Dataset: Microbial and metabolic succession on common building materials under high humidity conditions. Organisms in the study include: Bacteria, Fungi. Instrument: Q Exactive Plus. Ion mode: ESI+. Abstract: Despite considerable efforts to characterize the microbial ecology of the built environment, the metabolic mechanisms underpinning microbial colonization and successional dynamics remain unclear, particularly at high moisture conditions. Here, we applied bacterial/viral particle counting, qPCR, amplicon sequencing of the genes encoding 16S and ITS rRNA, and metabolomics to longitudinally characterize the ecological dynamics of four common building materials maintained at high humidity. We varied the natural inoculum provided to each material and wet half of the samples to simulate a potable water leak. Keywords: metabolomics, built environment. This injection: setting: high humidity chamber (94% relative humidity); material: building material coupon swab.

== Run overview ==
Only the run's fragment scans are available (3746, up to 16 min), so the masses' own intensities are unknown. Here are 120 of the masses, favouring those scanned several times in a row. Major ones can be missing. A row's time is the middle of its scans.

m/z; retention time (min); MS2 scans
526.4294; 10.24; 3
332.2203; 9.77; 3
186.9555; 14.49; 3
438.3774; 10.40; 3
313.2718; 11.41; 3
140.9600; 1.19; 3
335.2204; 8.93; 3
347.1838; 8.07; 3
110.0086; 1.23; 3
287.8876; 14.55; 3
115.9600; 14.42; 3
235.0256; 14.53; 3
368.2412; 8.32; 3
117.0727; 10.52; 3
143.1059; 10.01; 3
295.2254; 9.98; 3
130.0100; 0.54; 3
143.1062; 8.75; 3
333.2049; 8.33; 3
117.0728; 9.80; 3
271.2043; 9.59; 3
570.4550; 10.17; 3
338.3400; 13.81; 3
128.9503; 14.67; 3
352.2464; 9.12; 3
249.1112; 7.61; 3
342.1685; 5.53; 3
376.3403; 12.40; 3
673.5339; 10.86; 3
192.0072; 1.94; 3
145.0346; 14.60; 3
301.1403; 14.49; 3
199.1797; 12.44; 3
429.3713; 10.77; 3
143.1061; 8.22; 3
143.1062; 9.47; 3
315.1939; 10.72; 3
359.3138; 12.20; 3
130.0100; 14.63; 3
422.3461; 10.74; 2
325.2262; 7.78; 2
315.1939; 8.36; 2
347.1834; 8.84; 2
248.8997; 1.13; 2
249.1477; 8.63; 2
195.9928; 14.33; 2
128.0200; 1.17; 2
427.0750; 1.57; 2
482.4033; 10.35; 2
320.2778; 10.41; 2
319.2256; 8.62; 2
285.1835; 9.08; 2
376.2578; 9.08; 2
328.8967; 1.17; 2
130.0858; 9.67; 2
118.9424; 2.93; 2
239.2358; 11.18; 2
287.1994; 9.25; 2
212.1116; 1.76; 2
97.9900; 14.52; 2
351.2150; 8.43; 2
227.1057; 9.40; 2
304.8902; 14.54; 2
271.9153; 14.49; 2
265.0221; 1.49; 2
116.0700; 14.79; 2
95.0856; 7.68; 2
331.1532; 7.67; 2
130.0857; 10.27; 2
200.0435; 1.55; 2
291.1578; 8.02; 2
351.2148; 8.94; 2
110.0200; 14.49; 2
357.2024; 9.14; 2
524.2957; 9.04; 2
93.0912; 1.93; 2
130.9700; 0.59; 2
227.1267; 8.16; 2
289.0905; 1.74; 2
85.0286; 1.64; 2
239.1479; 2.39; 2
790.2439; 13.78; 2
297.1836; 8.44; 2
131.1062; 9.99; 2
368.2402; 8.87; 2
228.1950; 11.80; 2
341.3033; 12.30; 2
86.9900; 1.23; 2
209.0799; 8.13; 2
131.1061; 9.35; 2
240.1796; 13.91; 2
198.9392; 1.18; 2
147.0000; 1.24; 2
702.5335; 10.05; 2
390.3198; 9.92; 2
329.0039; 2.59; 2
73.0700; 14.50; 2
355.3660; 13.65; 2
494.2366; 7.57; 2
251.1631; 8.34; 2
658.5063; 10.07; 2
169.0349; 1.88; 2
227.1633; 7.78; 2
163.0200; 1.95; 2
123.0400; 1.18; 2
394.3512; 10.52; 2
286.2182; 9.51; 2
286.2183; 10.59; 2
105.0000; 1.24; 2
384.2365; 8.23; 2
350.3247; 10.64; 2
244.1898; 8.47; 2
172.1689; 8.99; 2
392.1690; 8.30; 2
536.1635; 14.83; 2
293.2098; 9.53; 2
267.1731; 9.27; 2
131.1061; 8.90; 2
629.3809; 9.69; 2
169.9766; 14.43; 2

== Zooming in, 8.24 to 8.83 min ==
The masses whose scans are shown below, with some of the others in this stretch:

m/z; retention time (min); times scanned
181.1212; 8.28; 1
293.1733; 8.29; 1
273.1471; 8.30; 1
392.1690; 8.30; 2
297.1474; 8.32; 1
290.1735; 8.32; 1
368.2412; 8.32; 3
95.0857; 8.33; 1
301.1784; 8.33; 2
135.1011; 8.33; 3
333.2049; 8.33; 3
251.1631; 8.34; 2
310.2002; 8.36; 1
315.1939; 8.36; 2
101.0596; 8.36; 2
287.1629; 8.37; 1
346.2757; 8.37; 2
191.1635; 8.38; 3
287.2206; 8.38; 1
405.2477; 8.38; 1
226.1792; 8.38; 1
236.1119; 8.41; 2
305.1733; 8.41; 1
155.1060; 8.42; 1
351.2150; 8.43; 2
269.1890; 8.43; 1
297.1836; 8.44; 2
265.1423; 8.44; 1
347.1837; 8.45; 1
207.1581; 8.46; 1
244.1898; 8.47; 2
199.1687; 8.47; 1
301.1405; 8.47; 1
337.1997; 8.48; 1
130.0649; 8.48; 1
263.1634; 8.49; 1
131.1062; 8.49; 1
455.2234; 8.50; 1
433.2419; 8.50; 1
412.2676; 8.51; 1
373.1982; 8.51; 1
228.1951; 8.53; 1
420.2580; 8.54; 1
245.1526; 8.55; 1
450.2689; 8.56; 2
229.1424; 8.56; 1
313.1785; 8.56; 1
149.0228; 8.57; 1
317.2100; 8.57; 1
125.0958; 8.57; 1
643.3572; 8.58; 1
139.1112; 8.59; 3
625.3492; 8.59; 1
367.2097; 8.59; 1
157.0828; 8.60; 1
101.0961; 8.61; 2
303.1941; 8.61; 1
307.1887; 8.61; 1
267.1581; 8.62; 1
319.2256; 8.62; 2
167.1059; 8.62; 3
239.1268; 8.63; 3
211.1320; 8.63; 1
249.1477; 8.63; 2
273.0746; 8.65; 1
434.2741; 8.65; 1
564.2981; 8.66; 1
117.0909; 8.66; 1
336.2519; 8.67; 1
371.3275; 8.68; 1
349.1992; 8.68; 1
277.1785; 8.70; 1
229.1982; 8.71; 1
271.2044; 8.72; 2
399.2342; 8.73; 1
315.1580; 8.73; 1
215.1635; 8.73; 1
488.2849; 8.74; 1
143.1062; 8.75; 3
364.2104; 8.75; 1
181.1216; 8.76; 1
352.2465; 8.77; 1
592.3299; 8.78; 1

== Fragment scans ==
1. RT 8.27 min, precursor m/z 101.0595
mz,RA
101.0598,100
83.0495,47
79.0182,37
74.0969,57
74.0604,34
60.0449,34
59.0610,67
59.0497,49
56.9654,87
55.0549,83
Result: Composition C5H9O2+; not identified further.

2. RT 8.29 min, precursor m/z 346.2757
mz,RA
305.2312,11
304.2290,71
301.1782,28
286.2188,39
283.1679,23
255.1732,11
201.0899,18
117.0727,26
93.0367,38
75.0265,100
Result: Best ion formula, uncertain: C19H40NO2S+. A better scan would help confirm this.
Peak assignments: 75.0265: C3H7S+ | 93.0367: C3H9OS+ | 117.0727: C6H13S+ | 286.2188: C16H32NOS+ loss of C3H8O | 304.2290: C16H34NO2S+ loss of C3H6

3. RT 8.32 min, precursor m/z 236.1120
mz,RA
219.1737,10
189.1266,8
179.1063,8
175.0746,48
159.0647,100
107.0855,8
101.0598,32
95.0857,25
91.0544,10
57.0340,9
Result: Composition C9H18NO6+; not identified further.
Peak assignments: 57.0340: C3H5O+ | 91.0544: C7H7+ | 95.0857: C7H11+ | 101.0598: C5H9O2+ | 107.0855: C8H11+ | 159.0647: C7H11O4+ loss of C2H7NO2

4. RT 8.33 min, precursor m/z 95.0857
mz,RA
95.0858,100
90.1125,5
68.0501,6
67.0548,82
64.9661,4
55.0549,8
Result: Composition C7H11+; not identified further.
Peak assignments: 55.0549: C4H7+ loss of C3H4 | 67.0548: C5H7+ loss of C2H4 | 95.0858: C7H11+ precursor

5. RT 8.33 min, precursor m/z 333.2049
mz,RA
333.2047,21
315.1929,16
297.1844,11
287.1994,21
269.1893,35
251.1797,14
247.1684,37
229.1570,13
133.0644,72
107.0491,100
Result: Composition C20H29O4+; not identified further.
Peak assignments: 107.0491: C7H7O+ | 133.0644: C9H9O+ | 229.1570: C16H21O+ | 247.1684: C16H23O2+ loss of C4H6O2 | 251.1797: C19H23+ | 269.1893: C19H25O+ loss of CH2O2 + H2O | 287.1994: C19H27O2+ loss of CH2O2 | 297.1844: C20H25O2+ loss of 2 H2O | 333.2047: C20H29O4+ precursor

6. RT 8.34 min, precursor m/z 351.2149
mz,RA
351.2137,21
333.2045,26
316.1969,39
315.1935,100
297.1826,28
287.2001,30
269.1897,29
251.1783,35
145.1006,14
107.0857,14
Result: C20H31O5+; most likely C20H30O5 as [M+H]+. No structure assigned.
Peak assignments: 107.0857: C8H11+ | 145.1006: C11H13+ | 251.1783: C19H23+ | 269.1897: C19H25O+ | 287.2001: C19H27O2+ loss of CH2O2 + H2O | 315.1935: C20H27O3+ loss of 2 H2O | 333.2045: C20H29O4+ loss of H2O | 351.2137: C20H31O5+ precursor

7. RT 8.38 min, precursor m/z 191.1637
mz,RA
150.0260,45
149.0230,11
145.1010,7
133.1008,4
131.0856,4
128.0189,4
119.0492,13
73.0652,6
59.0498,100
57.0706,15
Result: Best ion formula, uncertain: C10H23O3+.
Peak assignments: 57.0706: C4H9+ | 59.0498: C3H7O+ | 73.0652: C4H9O+
Structure candidates for C10H22O3 [M+H]+, most likely first: 1-(1-butoxypropan-2-yloxy)propan-2-ol, CCCCOCC(C)OCC(C)O, p=0.27 | other, p=0.73

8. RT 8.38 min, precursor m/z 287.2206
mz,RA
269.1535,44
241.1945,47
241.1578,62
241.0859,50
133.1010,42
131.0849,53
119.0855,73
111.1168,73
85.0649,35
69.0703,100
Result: Composition C16H31O4+; not identified further.
Peak assignments: 69.0703: C5H9+ | 85.0649: C5H9O+ | 111.1168: C8H15+ | 119.0855: C9H11+ | 131.0849: C10H11+ | 133.1010: C10H13+
Structure candidates for C16H30O4 [M+H]+, most likely first: 2,2,4-Trimethyl-1,3-pentadienol diisobutyrate, CC(C)C(=O)OCC(C)(C)C(OC(=O)C(C)C)C(C)C, p=0.26 | CCC(O)CC1C(O)CC(O)C1CC=CCCCCO, p=0.03 | other, p=0.71

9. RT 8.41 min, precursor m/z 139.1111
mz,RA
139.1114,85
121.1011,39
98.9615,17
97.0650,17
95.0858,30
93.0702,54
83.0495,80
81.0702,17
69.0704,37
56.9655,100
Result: Composition C9H15O+; not identified further.
Peak assignments: 69.0704: C5H9+ loss of C4H6O | 81.0702: C6H9+ loss of C3H6O | 83.0495: C5H7O+ loss of C4H8 | 93.0702: C7H9+ loss of C2H6O | 95.0858: C7H11+ loss of C2H4O | 97.0650: C6H9O+ loss of C3H6 | 121.1011: C9H13+ loss of H2O | 139.1114: C9H15O+ precursor
Structure candidates for C9H14O [M+H]+, most likely first: 2,4-Nonadienal, CCCCC=CC=CC=O, p=0.14 | Isophorone, CC1=CC(=O)CC(C)(C)C1, p=0.10 | CC(C)C1C=CC(=O)CC1, p=0.04 | other, p=0.72

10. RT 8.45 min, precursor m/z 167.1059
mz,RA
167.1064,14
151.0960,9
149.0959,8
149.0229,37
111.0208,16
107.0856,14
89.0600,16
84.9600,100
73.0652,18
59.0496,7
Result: C10H15O2+; most likely C10H14O2 as [M+H]+. No structure assigned. Some main peaks are unassigned, so the spectrum may be mixed.

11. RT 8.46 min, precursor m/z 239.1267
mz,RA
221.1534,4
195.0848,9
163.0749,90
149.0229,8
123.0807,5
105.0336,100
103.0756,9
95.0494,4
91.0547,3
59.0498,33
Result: C13H19O4+; most likely C13H18O4 as [M+H]+. No structure assigned.
Peak assignments: 59.0498: C3H7O+ | 103.0756: C5H11O2+ | 105.0336: C7H5O+ | 123.0807: C8H11O+ | 163.0749: C10H11O2+ loss of C3H8O2
Structure candidates for C13H18O4 [M+H]+, most likely first: 2-[2-(2-methoxyethoxy)ethoxy]-1-phenylethanone, COCCOCCOCC(=O)c1ccccc1, p=0.14 | 1-(2-hydroxypropoxy)propan-2-yl benzoate, CC(O)COCC(C)OC(=O)c1ccccc1, p=0.09 | other, p=0.77

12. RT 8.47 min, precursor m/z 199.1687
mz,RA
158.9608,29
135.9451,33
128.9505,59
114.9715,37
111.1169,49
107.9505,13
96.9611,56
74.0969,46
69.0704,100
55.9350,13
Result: C12H23O2+; most likely C12H22O2 as [M+H]+. No structure assigned. Some main peaks are unassigned, so the spectrum may be mixed.

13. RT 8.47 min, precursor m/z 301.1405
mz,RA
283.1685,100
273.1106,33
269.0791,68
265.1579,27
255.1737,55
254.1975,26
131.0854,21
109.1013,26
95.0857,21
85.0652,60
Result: Best ion formula, uncertain: C16H22NaO4+. A better scan would help confirm this.

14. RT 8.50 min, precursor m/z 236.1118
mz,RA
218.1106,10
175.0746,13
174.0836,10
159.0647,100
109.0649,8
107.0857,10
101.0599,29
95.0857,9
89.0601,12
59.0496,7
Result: C9H18NO6+; most likely C9H14O6 as [M+NH4]+. No structure assigned.
Peak assignments: 59.0496: C3H7O+ | 89.0601: C4H9O2+ | 95.0857: C7H11+ | 101.0599: C5H9O2+ | 107.0857: C8H11+ | 109.0649: C7H9O+ | 159.0647: C7H11O4+ loss of C2H7NO2
Structure candidates for C9H14O6 [M+NH4]+, most likely first: 1,1-diacetyloxypropan-2-yl acetate, CC(=O)OC(C)C(OC(C)=O)OC(C)=O, p=0.23 | triacetin, CC(=O)OCC(COC(C)=O)OC(C)=O, p=0.22 | other, p=0.55

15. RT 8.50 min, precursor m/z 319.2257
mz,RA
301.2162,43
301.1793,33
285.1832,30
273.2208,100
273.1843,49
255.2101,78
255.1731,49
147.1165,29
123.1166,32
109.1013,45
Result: Composition C20H31O3+; not identified further.
Peak assignments: 109.1013: C8H13+ | 123.1166: C9H15+ | 147.1165: C11H15+ | 255.1731: C18H23O+ | 255.2101: C19H27+ loss of CH2O2 + H2O | 273.1843: C18H25O2+ loss of C2H6O | 273.2208: C19H29O+ loss of CH2O2 | 285.1832: C19H25O2+ | 301.2162: C20H29O2+ loss of H2O

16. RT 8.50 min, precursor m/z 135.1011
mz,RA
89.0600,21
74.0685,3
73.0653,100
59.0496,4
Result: [M+H]+ of C6H14O3, probably 2-(2-Ethoxyethoxy)ethanol, CCOCCOCCO. Likely class: Organooxygen compounds.
Peak assignments: 73.0653: C4H9O+ (piece *CCOCC) | 89.0600: C4H9O2+ loss of C2H6O
Structure candidates for C6H14O3 [M+H]+, most likely first: 2-(2-Ethoxyethoxy)ethanol, CCOCCOCCO, p=0.80 | other, p=0.20

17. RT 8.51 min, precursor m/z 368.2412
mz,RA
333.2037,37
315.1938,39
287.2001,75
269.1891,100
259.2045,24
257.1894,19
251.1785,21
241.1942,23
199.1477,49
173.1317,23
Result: C20H34NO5+; most likely C20H30O5 as [M+NH4]+. No structure assigned.
Peak assignments: 173.1317: C13H17+ | 199.1477: C15H19+ | 241.1942: C18H25+ | 251.1785: C19H23+ | 257.1894: C18H25O+ | 259.2045: C18H27O+ | 269.1891: C19H25O+ | 287.2001: C19H27O2+ | 315.1938: C20H27O3+ loss of 2 H2O + NH3 | 333.2037: C20H29O4+ loss of H2O + NH3

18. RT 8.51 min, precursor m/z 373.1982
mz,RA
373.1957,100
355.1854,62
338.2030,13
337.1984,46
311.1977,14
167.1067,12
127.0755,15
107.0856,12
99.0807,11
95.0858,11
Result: Elutes with scan 6, and together they fit one molecule, C20H30O5, as [M+H]+ there and [M+Na]+ here. The ion is then C20H30NaO5+.
Peak assignments: 95.0858: C7H11+ | 99.0807: C6H11O+ | 107.0856: C8H11+ | 127.0755: C7H11O2+ | 167.1067: C10H15O2+ | 311.1977: C19H28NaO2+ loss of CH2O3 | 355.1854: C20H28NaO4+ loss of H2O | 373.1957: C20H30NaO5+ precursor

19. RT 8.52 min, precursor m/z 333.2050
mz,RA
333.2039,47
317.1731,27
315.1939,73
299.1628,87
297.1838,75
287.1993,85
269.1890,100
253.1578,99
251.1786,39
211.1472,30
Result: Appears at about the same time as scan 17, and together they fit one molecule, C20H30O5, as [M+NH4]+ there and [M+H-H2O]+ here. That would make the ion C20H29O4+.
Peak assignments: 211.1472: C16H19+ | 251.1786: C19H23+ | 253.1578: C18H21O+ | 269.1890: C19H25O+ loss of CH2O2 + H2O | 287.1993: C19H27O2+ loss of CH2O2 | 297.1838: C20H25O2+ loss of 2 H2O | 299.1628: C19H23O3+ | 315.1939: C20H27O3+ loss of H2O | 317.1731: C19H25O4+ loss of CH4 | 333.2039: C20H29O4+ precursor

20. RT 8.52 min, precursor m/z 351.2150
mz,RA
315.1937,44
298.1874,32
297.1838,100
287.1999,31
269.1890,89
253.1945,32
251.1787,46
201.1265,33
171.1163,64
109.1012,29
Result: Composition C20H31O5+; not identified further.
Peak assignments: 109.1012: C8H13+ | 171.1163: C13H15+ | 201.1265: C14H17O+ | 251.1787: C19H23+ | 253.1945: C19H25+ | 269.1890: C19H25O+ | 287.1999: C19H27O2+ loss of CH2O2 + H2O | 297.1838: C20H25O2+ loss of 3 H2O | 315.1937: C20H27O3+ loss of 2 H2O

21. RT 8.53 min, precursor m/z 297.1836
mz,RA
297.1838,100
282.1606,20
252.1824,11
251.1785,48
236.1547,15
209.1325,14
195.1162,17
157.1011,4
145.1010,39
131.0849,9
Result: Composition C20H25O2+; not identified further.
Peak assignments: 131.0849: C10H11+ | 145.1010: C11H13+ | 157.1011: C12H13+ | 195.1162: C15H15+ | 209.1325: C16H17+ loss of C4H8O2 | 236.1547: C18H20+• | 251.1785: C19H23+ loss of CH2O2 | 282.1606: C19H22O2+• | 297.1838: C20H25O2+ precursor

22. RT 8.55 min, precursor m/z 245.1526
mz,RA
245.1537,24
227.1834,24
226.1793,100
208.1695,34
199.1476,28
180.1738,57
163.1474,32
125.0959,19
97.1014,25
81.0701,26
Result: Best ion formula, uncertain: C16H21O2+.

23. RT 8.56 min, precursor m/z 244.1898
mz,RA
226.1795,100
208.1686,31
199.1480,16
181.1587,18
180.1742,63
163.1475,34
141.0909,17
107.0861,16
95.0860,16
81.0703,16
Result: C13H26NO3+; most likely C13H25NO3 as [M+H]+. No structure assigned. Likely class: Fatty Acyls.
Peak assignments: 81.0703: C6H9+ | 95.0860: C7H11+ | 107.0861: C8H11+ | 141.0909: C8H13O2+ | 163.1475: C12H19+ | 180.1742: C12H22N+ loss of CH2O2 + H2O | 181.1587: C12H21O+ loss of CH5NO2 | 208.1686: C13H22NO+ loss of 2 H2O | 226.1795: C13H24NO2+ loss of H2O
Structure candidates for C13H25NO3 [M+H]+, most likely first: 13-amino-13-oxotridecanoic acid, NC(=O)CCCCCCCCCCCC(=O)O (in silico), p=0.21 | other, p=0.79

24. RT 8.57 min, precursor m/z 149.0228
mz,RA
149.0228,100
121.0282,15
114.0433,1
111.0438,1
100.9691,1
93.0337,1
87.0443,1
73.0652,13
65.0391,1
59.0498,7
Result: Composition C8H5O3+; not identified further.

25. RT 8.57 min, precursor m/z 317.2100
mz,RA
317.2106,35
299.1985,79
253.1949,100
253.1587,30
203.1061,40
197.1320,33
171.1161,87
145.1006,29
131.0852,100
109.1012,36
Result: Composition C20H29O3+; not identified further.
Peak assignments: 109.1012: C8H13+ | 131.0852: C10H11+ | 145.1006: C11H13+ | 171.1161: C13H15+ | 197.1320: C15H17+ | 203.1061: C13H15O2+ | 253.1587: C18H21O+ | 253.1949: C19H25+ loss of CH2O2 + H2O | 299.1985: C20H27O2+ loss of H2O | 317.2106: C20H29O3+ precursor

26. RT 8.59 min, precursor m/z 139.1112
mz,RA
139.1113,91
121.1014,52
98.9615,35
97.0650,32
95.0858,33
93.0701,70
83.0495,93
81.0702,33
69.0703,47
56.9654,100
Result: Composition C9H15O+; not identified further.
Peak assignments: 69.0703: C5H9+ loss of C4H6O | 81.0702: C6H9+ loss of C3H6O | 83.0495: C5H7O+ loss of C4H8 | 93.0701: C7H9+ loss of C2H6O | 95.0858: C7H11+ loss of C2H4O | 97.0650: C6H9O+ loss of C3H6 | 121.1014: C9H13+ loss of H2O | 139.1113: C9H15O+ precursor

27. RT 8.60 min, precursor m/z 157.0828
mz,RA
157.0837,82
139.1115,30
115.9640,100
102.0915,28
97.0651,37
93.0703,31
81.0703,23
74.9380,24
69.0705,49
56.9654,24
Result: Composition C6H14NaO3+; not identified further. This ion alone may not settle the call. Some main peaks are unassigned, so the spectrum may be mixed.

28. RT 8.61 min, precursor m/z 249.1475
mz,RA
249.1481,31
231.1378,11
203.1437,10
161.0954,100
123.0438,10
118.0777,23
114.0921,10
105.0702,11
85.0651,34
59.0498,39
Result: Composition C15H21O3+; not identified further.
Peak assignments: 59.0498: C3H7O+ | 85.0651: C5H9O+ | 105.0702: C8H9+ | 118.0777: C9H10+• | 123.0438: C7H7O2+ | 161.0954: C11H13O+ loss of C4H8O2 | 231.1378: C15H19O2+ loss of H2O | 249.1481: C15H21O3+ precursor

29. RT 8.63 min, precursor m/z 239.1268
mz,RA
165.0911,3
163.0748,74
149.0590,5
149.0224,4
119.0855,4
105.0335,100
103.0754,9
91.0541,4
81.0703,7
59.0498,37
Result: C13H19O4+; most likely C13H18O4 as [M+H]+. No structure assigned.
Peak assignments: 59.0498: C3H7O+ | 81.0703: C6H9+ | 91.0541: C7H7+ | 103.0754: C5H11O2+ | 105.0335: C7H5O+ | 149.0590: C9H9O2+ loss of C4H10O2 | 163.0748: C10H11O2+ loss of C3H8O2
Structure candidates for C13H18O4 [M+H]+, most likely first: 2-[2-(2-methoxyethoxy)ethoxy]-1-phenylethanone, COCCOCCOCC(=O)c1ccccc1, p=0.14 | 1-(2-hydroxypropoxy)propan-2-yl benzoate, CC(O)COCC(C)OC(=O)c1ccccc1, p=0.09 | other, p=0.77

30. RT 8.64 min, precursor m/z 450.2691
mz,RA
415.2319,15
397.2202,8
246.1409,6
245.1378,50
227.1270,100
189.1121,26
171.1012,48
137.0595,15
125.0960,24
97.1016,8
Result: Best ion formula, uncertain: C21H40NO9+.
Peak assignments: 97.1016: C7H13+ | 125.0960: C8H13O+ | 137.0595: C8H9O2+ | 171.1012: C9H15O3+ | 189.1121: C9H17O4+ | 227.1270: C12H19O4+ | 245.1378: C12H21O5+ | 397.2202: C21H33O7+ loss of 2 H2O + NH3 | 415.2319: C21H35O8+ loss of H2O + NH3

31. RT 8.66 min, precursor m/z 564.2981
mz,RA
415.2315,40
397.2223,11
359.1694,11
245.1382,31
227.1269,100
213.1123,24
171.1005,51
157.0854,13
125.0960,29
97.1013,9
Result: Best ion formula, uncertain: C26H46NO12+. The call may need more than this one scan.
Peak assignments: 97.1013: C7H13+ | 125.0960: C8H13O+ | 157.0854: C8H13O3+ | 171.1005: C9H15O3+ | 213.1123: C11H17O4+ | 227.1269: C12H19O4+ | 245.1382: C12H21O5+ | 359.1694: C17H27O8+ | 397.2223: C21H33O7+ | 415.2315: C21H35O8+

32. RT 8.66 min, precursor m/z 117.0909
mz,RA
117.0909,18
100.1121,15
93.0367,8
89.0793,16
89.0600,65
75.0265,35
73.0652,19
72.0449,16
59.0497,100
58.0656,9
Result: Best ion formula, uncertain: C6H13O2+. Possibly formed in the source.
Peak assignments: 59.0497: C3H7O+ loss of C3H6O | 73.0652: C4H9O+ loss of C2H4O | 89.0600: C4H9O2+ loss of C2H4 | 117.0909: C6H13O2+ precursor

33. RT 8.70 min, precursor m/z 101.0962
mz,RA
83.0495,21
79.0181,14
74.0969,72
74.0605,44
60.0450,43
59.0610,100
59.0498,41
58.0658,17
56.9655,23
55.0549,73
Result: C6H13O+; most likely C6H12O as [M+H]+. No structure assigned.

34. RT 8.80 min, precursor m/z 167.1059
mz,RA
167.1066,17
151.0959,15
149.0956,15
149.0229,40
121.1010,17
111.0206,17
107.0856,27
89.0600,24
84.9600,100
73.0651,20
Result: C10H15O2+; most likely C10H14O2 as [M+H]+. No structure assigned. Some main peaks are unassigned, so the spectrum may be mixed.

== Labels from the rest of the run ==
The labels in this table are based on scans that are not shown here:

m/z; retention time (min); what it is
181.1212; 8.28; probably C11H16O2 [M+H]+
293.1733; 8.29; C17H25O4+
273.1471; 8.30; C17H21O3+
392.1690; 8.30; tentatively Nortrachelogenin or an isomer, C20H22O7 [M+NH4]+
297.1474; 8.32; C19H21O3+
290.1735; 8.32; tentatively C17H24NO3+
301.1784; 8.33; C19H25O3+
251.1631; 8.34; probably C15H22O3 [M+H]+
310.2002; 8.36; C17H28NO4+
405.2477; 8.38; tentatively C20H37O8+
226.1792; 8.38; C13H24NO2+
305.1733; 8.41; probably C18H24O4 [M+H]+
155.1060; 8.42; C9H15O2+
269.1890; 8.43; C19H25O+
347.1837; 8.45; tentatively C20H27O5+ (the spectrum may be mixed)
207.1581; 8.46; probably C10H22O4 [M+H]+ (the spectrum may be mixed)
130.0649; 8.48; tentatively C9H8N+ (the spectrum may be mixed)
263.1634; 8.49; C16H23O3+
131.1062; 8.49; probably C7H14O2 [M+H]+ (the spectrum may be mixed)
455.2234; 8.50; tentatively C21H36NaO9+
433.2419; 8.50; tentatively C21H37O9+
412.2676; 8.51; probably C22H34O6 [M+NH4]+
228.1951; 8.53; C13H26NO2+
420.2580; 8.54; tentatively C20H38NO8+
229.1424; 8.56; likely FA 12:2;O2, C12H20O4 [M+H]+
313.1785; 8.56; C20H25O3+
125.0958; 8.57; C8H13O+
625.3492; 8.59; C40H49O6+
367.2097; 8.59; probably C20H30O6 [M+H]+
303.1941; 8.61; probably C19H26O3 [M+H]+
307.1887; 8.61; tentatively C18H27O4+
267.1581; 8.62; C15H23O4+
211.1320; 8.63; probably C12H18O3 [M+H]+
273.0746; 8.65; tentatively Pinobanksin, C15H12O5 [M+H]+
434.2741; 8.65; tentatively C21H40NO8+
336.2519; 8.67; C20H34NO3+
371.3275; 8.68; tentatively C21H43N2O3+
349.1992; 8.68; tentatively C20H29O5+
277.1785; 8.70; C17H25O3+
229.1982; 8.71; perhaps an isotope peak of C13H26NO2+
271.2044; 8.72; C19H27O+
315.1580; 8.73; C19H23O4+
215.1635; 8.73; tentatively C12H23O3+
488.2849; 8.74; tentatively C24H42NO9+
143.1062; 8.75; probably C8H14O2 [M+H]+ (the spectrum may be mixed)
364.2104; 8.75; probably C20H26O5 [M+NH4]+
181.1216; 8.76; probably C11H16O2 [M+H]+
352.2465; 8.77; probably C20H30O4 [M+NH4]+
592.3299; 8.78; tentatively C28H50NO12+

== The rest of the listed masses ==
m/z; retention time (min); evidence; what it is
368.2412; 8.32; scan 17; probably C20H30O5 [M+NH4]+
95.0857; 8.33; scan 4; C7H11+
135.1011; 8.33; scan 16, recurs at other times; likely 2-(2-Ethoxyethoxy)ethanol, C6H14O3 [M+H]+, usually a lab contaminant (perhaps background, or a peak's tail)
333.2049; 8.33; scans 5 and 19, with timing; probably [M+H-H2O]+ of the molecule that gives 368.2412 (C20H30O5)
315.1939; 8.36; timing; probably [M+H-2H2O]+ of the molecule that gives 351.2150 (C20H30O5)
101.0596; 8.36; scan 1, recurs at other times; probably C5H9O2+ (perhaps background, or a peak's tail)
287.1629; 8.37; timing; probably [M+H-H2O]+ of the molecule that gives 305.1733 (C18H24O4)
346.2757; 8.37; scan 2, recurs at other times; tentatively C19H40NO2S+ (perhaps background, or a peak's tail)
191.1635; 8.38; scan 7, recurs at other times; tentatively C10H23O3+ (perhaps background, or a peak's tail)
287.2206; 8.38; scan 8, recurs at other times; C16H31O4+ (perhaps background, or a peak's tail)
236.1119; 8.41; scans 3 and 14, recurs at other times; probably C9H14O6 [M+NH4]+ (perhaps background, or a peak's tail)
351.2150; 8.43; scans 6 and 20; probably C20H30O5 [M+H]+
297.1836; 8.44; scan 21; C20H25O2+
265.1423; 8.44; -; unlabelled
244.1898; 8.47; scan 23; probably C13H25NO3 [M+H]+
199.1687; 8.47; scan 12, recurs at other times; probably C12H22O2 [M+H]+ (the spectrum may be mixed) (perhaps background, or a peak's tail)
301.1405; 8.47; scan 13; tentatively C16H22NaO4+
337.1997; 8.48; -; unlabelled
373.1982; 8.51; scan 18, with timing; probably [M+Na]+ of the molecule that gives 351.2150 (C20H30O5)
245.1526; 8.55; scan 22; tentatively C16H21O2+
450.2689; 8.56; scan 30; tentatively C21H40NO9+
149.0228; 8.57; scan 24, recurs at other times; probably C8H5O3+ (perhaps background, or a peak's tail)
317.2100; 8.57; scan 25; C20H29O3+
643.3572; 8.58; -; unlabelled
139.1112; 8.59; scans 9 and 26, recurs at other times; C9H15O+ (perhaps background, or a peak's tail)
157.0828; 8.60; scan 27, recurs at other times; probably C6H14NaO3+ (the spectrum may be mixed) (perhaps background, or a peak's tail)
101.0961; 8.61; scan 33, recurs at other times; probably C6H12O [M+H]+ (perhaps background, or a peak's tail)
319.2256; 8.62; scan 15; C20H31O3+
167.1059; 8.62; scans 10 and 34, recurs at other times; probably C10H14O2 [M+H]+ (the spectrum may be mixed) (perhaps background, or a peak's tail)
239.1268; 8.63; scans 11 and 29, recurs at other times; probably C13H18O4 [M+H]+ (perhaps background, or a peak's tail)
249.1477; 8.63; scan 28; C15H21O3+
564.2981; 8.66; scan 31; tentatively C26H46NO12+
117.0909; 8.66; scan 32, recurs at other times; tentatively C6H13O2+ (perhaps background, or a peak's tail)
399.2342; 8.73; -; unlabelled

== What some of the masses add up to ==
- At 8.32 min, 2 masses probably come from one molecule, C20H30O5: 368.2412 [M+NH4]+ and 333.2049 [M+H-H2O]+.
- At 8.41 min, 2 masses probably come from one molecule, C18H24O4: 305.1733 [M+H]+ and 287.1629 [M+H-H2O]+.
- At 8.43 min, 3 masses probably come from one molecule, C20H30O5: 351.2150 [M+H]+, 373.1982 [M+Na]+ and 315.1939 [M+H-2H2O]+.